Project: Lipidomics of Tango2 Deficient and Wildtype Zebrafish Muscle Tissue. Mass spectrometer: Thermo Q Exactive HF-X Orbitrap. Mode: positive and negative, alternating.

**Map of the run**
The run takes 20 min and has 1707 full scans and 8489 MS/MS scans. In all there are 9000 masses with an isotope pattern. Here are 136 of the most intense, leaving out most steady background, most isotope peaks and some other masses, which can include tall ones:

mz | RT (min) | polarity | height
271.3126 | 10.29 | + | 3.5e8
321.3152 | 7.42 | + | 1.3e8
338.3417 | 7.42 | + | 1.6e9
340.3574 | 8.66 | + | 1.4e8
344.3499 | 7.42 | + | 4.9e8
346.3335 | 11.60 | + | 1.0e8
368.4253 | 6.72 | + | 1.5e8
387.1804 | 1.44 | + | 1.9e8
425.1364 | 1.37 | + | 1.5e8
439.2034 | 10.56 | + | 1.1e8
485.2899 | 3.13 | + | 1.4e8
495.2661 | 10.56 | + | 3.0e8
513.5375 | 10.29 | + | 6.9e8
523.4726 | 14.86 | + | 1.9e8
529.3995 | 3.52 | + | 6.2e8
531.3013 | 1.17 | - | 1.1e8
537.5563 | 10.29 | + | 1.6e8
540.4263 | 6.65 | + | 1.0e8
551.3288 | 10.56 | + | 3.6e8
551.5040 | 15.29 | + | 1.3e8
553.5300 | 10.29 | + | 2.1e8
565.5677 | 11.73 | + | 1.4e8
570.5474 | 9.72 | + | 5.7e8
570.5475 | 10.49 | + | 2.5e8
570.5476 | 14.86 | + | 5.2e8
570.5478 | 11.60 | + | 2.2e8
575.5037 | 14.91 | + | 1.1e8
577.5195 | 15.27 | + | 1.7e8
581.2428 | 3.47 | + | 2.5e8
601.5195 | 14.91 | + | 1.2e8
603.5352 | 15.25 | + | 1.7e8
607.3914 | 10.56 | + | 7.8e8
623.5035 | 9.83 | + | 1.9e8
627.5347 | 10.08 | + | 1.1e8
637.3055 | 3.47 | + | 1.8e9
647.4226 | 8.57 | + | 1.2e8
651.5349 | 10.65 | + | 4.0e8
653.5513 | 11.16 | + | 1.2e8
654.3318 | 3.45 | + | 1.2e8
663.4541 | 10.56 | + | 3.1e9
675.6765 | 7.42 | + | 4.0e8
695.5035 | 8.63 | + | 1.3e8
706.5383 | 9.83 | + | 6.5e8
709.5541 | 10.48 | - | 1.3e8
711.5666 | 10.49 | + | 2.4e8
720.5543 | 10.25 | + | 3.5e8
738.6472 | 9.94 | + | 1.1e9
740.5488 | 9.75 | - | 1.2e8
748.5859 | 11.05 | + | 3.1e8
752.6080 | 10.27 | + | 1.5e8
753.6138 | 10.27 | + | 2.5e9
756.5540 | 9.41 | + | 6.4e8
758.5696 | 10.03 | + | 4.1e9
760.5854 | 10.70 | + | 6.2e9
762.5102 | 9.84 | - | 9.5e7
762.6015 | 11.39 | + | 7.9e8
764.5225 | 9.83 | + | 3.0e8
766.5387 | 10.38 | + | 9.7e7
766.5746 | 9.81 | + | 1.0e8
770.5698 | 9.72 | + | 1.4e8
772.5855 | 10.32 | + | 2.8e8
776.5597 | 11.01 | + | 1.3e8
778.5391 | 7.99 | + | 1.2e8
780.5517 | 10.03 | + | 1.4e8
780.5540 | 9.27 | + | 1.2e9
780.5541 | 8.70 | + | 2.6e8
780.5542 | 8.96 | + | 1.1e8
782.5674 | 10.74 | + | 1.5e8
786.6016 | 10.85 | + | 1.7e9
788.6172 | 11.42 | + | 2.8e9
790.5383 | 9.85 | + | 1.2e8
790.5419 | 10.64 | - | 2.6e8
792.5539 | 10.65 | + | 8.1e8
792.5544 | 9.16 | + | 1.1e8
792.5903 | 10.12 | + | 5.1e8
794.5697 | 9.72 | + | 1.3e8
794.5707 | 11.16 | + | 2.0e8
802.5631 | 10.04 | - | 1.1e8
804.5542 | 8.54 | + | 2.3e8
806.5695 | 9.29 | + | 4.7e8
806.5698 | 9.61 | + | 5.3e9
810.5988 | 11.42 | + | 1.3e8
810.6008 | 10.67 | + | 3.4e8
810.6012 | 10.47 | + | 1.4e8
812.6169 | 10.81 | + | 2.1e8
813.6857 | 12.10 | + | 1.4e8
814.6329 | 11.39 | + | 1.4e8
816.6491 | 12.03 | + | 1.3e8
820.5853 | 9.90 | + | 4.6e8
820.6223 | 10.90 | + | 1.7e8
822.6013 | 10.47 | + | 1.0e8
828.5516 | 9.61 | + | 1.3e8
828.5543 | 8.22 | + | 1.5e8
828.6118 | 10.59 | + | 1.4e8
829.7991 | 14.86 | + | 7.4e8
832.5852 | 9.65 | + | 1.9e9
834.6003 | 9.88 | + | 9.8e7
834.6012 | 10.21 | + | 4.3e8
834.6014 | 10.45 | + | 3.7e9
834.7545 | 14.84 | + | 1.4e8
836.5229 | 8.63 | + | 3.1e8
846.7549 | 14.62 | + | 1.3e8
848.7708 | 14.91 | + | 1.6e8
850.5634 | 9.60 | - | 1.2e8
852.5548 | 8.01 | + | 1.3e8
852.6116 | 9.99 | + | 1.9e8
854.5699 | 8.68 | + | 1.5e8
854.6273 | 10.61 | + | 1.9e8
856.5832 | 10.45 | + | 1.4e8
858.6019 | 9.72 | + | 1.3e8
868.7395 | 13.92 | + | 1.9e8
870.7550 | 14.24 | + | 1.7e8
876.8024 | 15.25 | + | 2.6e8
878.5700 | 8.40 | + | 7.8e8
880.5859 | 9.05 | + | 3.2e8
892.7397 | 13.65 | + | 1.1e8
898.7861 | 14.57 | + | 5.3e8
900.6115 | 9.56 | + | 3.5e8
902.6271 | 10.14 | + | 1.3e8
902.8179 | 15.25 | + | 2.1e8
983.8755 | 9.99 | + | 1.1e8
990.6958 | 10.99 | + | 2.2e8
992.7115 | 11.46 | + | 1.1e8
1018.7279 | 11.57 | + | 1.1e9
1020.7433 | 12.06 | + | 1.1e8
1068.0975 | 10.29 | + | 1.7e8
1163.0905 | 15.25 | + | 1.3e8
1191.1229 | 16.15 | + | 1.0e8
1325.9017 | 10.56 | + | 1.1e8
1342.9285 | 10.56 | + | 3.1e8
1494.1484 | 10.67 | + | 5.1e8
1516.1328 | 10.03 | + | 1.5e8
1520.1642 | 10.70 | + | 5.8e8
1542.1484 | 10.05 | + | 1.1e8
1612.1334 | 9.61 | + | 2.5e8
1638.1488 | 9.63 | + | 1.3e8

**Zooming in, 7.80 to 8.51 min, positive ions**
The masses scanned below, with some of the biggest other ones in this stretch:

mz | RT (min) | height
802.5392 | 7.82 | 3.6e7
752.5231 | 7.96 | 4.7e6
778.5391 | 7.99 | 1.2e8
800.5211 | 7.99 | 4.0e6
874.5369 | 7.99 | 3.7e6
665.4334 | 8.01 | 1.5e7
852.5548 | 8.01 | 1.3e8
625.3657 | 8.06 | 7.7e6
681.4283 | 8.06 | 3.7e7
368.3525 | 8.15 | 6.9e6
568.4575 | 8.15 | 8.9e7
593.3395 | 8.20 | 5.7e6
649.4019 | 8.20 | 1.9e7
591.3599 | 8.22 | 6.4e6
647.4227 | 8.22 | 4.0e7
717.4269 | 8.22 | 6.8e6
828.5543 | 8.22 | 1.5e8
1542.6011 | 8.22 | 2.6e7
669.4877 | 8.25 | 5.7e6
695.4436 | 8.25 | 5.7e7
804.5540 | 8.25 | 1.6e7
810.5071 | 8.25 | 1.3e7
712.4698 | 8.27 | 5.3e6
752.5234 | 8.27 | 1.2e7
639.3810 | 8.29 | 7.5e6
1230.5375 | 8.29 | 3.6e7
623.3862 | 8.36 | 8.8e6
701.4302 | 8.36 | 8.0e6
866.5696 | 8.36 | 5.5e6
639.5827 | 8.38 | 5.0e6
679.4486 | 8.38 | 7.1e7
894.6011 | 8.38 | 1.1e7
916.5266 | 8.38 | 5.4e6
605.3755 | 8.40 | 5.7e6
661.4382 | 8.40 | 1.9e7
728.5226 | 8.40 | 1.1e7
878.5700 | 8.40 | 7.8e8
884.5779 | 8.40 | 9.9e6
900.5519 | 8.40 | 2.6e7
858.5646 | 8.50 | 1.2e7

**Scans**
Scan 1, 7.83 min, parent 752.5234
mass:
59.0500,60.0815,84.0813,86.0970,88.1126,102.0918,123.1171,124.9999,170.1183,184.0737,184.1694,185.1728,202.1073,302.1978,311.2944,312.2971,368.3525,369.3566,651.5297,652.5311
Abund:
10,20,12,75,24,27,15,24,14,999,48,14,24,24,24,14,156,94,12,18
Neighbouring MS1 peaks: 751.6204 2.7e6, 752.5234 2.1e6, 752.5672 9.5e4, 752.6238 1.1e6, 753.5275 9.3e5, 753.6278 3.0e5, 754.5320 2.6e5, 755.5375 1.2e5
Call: Lipid: PC 34:5 (C42H74NO8P, [M+H]+).
Peaks:
m/z 368.3525 C23H46NO2+
m/z 184.1694 C11H22NO+
m/z 184.0737 C5H15NO4P+
m/z 86.0970 C5H12N+

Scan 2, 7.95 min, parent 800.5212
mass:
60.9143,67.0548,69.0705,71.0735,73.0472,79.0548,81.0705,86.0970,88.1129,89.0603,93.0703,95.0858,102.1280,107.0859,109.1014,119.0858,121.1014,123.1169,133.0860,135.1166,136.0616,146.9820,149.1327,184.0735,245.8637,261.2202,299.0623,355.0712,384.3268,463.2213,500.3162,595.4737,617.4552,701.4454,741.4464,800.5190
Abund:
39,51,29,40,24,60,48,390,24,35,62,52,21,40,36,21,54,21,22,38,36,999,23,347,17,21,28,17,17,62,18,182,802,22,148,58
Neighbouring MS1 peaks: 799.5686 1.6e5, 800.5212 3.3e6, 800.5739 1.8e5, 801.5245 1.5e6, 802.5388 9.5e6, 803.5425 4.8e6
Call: Ion C44H76NNaO8P+, likely [M+Na]+ of C44H76NO8P; structure open. Class: Glycerophospholipids.
Peaks:
m/z 800.5190 C44H76NNaO8P+ precursor
m/z 146.9820 C2H5NaO4P+
m/z 121.1014 C9H13+
m/z 107.0859 C8H11+
m/z 95.0858 C7H11+
m/z 93.0703 C7H9+
m/z 86.0970 C5H12N+
m/z 81.0705 C6H9+
m/z 79.0548 C6H7+
m/z 67.0548 C5H7+

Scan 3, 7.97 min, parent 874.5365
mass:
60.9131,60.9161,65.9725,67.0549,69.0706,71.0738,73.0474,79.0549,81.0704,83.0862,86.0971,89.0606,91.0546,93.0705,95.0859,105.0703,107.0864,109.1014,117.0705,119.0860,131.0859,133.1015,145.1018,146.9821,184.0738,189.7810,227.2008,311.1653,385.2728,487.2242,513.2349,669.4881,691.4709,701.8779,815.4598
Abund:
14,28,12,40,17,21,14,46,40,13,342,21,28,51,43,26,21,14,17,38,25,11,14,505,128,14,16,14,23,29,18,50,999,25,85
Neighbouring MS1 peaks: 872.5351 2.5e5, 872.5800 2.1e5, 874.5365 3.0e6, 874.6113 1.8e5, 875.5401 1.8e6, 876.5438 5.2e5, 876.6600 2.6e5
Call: [M+Na]+ of PC 42:11, C50H78NO8P.
Peaks:
m/z 146.9821 C2H5NaO4P+
m/z 95.0859 C7H11+
m/z 93.0705 C7H9+
m/z 86.0971 C5H12N+
m/z 79.0549 C6H7+
m/z 67.0549 C5H7+

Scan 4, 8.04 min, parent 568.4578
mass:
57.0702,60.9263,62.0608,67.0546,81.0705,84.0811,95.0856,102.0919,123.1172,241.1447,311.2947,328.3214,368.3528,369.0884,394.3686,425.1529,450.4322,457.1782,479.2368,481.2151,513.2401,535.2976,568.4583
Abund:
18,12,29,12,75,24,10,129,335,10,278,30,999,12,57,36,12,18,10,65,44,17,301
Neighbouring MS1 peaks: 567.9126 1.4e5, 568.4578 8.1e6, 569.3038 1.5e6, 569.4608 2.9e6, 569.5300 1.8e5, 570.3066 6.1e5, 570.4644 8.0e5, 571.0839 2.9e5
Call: Ion formula C33H62NO6+; adduct and structure open.
Peaks:
m/z 568.4583 C33H62NO6+ precursor
m/z 394.3686 C25H48NO2+ (C8H14O4 lost)
m/z 368.3528 C23H46NO2+
m/z 311.2947 C20H39O2+
m/z 123.1172 C9H15+
m/z 102.0919 C5H12NO+
m/z 81.0705 C6H9+

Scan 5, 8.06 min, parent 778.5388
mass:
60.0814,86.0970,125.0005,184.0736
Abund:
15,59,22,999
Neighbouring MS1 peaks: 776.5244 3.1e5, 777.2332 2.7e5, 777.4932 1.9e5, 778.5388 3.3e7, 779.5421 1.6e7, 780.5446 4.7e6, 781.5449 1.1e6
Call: Appears at about the same time as scan 2, and together they fit one molecule, C44H76NO8P, as [M+Na]+ there and [M+H]+ here. So this ion is probably C44H77NO8P+.
Peaks:
m/z 184.0736 C5H15NO4P+
m/z 86.0970 C5H12N+

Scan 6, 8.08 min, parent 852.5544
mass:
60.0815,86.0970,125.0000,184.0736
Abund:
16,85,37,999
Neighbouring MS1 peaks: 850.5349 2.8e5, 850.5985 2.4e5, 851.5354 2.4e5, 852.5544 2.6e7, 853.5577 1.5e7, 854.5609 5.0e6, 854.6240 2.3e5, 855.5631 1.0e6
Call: Elutes with scan 3, and the two masses fit one molecule, C50H78NO8P, as [M+Na]+ there and [M+H]+ here. Likely the lipid PC 42:11 (C50H78NO8P, [M+H]+). Another ion of the same compound would help confirm this.
Peaks:
m/z 184.0736 C5H15NO4P+
m/z 86.0970 C5H12N+

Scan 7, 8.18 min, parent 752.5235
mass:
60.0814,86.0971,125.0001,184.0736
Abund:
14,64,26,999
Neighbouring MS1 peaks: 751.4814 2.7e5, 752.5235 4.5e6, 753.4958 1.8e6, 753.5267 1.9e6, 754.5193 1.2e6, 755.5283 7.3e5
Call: [M+H]+ of PC 34:5, C42H74NO8P.
Peaks:
m/z 184.0736 C5H15NO4P+
m/z 86.0971 C5H12N+

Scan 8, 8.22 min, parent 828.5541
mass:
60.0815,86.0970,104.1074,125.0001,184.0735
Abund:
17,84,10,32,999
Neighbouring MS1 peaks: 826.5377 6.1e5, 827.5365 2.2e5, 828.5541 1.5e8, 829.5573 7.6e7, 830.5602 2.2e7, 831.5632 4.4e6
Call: PC 40:9, C48H78NO8P, [M+H]+; phosphatidylcholine by its class-specific fragments.
Peaks:
m/z 184.0735 C5H15NO4P+
m/z 86.0970 C5H12N+

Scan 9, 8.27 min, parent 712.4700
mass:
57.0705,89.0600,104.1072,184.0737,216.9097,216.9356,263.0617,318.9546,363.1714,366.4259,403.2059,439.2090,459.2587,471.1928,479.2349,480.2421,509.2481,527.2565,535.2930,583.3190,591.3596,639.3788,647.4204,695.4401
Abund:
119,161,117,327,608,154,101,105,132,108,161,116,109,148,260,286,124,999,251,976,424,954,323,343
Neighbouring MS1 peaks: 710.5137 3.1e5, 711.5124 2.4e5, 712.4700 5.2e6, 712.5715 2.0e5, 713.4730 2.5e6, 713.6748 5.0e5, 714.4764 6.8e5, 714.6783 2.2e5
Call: Fragments with one fitting formula: 104.1072 C5H14NO+, 89.0600 C4H9O2+, 57.0705 C4H9+.

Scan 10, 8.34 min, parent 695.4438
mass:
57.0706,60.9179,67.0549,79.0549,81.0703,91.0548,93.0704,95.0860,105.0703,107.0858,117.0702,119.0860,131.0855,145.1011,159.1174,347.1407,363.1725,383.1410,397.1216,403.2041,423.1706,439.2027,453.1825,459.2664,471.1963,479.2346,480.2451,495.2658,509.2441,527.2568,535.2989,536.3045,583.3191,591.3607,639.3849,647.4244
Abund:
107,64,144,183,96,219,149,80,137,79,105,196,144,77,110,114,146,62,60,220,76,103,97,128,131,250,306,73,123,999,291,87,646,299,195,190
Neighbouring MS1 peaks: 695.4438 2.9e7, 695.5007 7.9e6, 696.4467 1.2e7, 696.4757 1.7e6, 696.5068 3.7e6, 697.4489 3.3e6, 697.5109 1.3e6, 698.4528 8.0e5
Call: Neutral losses: C4H8 to 639.3849. Fragments with one fitting formula: 159.1174 C12H15+, 131.0855 C10H11+, 119.0860 C9H11+, 117.0702 C9H9+, 107.0858 C8H11+, 105.0703 C8H9+, 95.0860 C7H11+, 93.0704 C7H9+, 91.0548 C7H7+, 81.0703 C6H9+, 79.0549 C6H7+, 67.0549 C5H7+, 57.0706 C4H9+.

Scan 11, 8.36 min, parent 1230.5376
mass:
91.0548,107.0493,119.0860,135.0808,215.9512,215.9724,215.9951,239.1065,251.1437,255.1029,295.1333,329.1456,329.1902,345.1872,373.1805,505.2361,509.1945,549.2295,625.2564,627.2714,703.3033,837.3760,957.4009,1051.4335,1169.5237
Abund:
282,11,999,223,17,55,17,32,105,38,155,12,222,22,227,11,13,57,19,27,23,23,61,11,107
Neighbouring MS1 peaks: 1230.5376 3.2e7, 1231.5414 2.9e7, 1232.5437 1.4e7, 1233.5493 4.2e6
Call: Best ion formula, uncertain: C79H76NO12+.
Chance of each structure for C79H72O12 [M+NH4]+:
CC(C)(c1ccccc1)c1ccc(OC(=O)Oc2ccc(C(C)(C)c3ccc(OC(=O)Oc4ccc(C(C)(C)c5ccc(OC(=O)Oc6ccc(C(C)(C)c7ccc(OC(=O)Oc8ccc(C(C)(C)c9ccccc9)cc8)cc7)cc6)cc5)cc4)cc3)cc2)cc1 (in silico): 0.13
none of these: 0.87
Peaks:
m/z 1169.5237 C78H73O10+ (CH3NO2 lost)
m/z 957.4009 C63H57O9+
m/z 373.1805 C25H25O3+
m/z 329.1902 C24H25O+
m/z 295.1333 C19H19O3+
m/z 251.1437 C18H19O+
m/z 135.0808 C9H11O+
m/z 119.0860 C9H11+
m/z 91.0548 C7H7+

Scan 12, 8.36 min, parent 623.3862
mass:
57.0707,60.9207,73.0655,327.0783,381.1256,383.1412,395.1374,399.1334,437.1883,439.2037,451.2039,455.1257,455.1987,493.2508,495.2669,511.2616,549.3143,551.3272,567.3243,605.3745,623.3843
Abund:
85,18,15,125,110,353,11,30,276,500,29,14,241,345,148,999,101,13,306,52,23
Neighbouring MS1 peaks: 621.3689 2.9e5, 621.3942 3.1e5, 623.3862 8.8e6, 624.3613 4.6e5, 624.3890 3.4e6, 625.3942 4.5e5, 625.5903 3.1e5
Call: Neutral losses: C4H8 to 567.3243. Fragments with one fitting formula: 57.0707 C4H9+. Candidate ion formulas, none certain: C31H61O8P2+, score 0.37; C40H51N2O4+, score 0.08.

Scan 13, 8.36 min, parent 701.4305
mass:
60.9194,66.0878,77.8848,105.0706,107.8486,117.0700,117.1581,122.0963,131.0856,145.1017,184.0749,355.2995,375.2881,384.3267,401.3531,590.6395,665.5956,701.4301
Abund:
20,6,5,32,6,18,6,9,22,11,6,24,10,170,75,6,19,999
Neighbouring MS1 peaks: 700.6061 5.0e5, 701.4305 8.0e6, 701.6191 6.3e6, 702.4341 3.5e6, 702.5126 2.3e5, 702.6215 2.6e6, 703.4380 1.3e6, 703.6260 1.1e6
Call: Fragments with one fitting formula: 145.1017 C11H13+, 131.0856 C10H11+, 122.0963 C8H12N+, 117.0700 C9H9+, 105.0706 C8H9+.

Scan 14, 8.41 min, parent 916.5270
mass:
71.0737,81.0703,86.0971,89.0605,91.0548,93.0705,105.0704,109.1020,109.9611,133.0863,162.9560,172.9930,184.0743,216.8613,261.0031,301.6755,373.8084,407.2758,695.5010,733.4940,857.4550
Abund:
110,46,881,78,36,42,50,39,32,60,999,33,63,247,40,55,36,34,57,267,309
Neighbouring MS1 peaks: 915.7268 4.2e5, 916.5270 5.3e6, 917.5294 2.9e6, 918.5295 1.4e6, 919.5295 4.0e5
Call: Likely the lipid PC 44:12 (C52H80NO8P, [M+K]+). Another ion of the same compound would help confirm this.
Peaks:
m/z 857.4550 C49H71KO8P+ (C3H9N lost)
m/z 695.5010 C49H68K+
m/z 162.9560 C2H5KO4P+
m/z 105.0704 C8H9+
m/z 93.0705 C7H9+
m/z 86.0971 C5H12N+
m/z 81.0703 C6H9+

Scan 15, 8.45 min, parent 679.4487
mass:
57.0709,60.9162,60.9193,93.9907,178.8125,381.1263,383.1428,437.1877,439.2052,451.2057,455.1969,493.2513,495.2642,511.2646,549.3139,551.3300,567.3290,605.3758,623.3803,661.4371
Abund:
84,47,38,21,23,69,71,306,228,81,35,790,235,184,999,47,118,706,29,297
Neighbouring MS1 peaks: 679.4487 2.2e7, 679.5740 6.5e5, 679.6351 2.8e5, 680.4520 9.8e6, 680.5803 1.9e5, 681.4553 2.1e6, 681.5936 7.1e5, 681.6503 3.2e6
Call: Candidate ion formulas, none certain: C44H59N2O4+, score 0.59. If right, neutral C44H58N2O4, [M+H]+. Under C44H59N2O4+: fragment formulas: 661.4371 C44H57N2O3+, 605.3758 C40H49N2O3+, 551.3300 C36H43N2O3+, 549.3139 C36H41N2O3+, 493.2513 C32H33N2O3+, 439.2052 C28H27N2O3+, 437.1877 C28H25N2O3+, 381.1263 C24H17N2O3+, 57.0709 C4H9+.

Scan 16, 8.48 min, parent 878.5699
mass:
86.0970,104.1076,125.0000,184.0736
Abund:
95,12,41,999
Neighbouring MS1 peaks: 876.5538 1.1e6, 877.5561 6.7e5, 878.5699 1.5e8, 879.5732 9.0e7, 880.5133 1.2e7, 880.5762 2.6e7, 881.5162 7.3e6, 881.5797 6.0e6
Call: Comes out with scan 14, and the two masses fit one molecule, C52H80NO8P, as [M+K]+ there and [M+H]+ here. Likely the lipid PC 44:12 (C52H80NO8P, [M+H]+).
Peaks:
m/z 184.0736 C5H15NO4P+
m/z 125.0000 C2H6O4P+
m/z 86.0970 C5H12N+

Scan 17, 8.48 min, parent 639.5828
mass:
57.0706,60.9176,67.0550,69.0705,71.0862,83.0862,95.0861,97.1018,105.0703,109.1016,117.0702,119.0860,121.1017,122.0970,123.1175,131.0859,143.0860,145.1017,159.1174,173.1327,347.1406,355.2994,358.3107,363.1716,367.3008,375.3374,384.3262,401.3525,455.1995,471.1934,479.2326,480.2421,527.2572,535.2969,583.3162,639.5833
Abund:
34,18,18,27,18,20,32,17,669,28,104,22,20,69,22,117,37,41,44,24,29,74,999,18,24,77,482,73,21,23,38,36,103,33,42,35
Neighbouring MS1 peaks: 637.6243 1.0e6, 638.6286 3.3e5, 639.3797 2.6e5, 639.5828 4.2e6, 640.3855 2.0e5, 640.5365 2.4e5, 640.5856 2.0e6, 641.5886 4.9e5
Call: Candidate ion formulas, none certain: C42H75N2O2+, score 0.78. Under C42H75N2O2+: assigned ions: 384.3262 C26H42NO+, 375.3374 C24H43N2O+, 358.3107 C24H40NO+, 159.1174 C12H15+, 145.1017 C11H13+, 131.0859 C10H11+, 122.0970 C8H12N+, 117.0702 C9H9+, 105.0703 C8H9+.

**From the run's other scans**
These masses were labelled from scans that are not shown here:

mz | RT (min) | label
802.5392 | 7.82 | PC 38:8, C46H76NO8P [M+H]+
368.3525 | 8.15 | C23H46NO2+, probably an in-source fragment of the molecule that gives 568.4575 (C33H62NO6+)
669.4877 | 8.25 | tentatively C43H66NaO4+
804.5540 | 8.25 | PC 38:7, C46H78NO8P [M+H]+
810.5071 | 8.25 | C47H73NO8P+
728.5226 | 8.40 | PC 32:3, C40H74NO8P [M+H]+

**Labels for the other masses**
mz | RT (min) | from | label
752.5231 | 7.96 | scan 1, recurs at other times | PC 34:5, C42H74NO8P [M+H]+ (perhaps background, or a peak's tail)
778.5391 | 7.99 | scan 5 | probably C44H76NO8P [M+H]+
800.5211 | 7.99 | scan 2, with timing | probably [M+Na]+ of the molecule that gives 778.5391 (C44H76NO8P)
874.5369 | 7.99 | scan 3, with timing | probably [M+Na]+ of the molecule that gives 852.5548 (likely PC 42:11)
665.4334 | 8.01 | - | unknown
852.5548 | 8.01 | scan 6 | likely PC 42:11, C50H78NO8P [M+H]+
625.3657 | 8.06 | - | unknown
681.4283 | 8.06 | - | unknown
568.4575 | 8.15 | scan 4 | C33H62NO6+
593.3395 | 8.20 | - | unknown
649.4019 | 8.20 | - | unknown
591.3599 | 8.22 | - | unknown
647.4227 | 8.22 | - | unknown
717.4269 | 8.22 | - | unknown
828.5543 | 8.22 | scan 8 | PC 40:9, C48H78NO8P [M+H]+
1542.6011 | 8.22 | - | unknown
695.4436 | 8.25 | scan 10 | unknown
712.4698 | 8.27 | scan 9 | unknown
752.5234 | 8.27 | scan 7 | PC 34:5, C42H74NO8P [M+H]+
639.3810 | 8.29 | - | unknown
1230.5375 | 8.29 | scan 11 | tentatively C79H76NO12+
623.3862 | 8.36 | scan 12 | unknown
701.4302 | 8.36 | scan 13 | unknown
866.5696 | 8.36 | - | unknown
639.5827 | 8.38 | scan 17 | unknown
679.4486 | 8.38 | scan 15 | unknown
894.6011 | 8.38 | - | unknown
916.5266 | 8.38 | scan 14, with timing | probably [M+K]+ of the molecule that gives 878.5700 (likely PC 44:12)
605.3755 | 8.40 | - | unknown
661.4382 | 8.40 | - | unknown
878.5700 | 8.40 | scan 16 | likely PC 44:12, C52H80NO8P [M+H]+
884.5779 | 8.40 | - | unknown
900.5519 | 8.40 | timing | probably [M+Na]+ of the molecule that gives 878.5700 (likely PC 44:12)
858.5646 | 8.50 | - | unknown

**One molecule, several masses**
- At 7.99 min, 2 masses probably come from one molecule, C44H76NO8P: 778.5391 [M+H]+ and 800.5211 [M+Na]+.
- At 8.01 min, 2 masses probably come from one molecule, likely PC 42:11 (C50H78NO8P): 852.5548 [M+H]+ and 874.5369 [M+Na]+.
- At 8.40 min, 3 masses probably come from one molecule, likely PC 44:12 (C52H80NO8P): 878.5700 [M+H]+, 900.5519 [M+Na]+ and 916.5266 [M+K]+.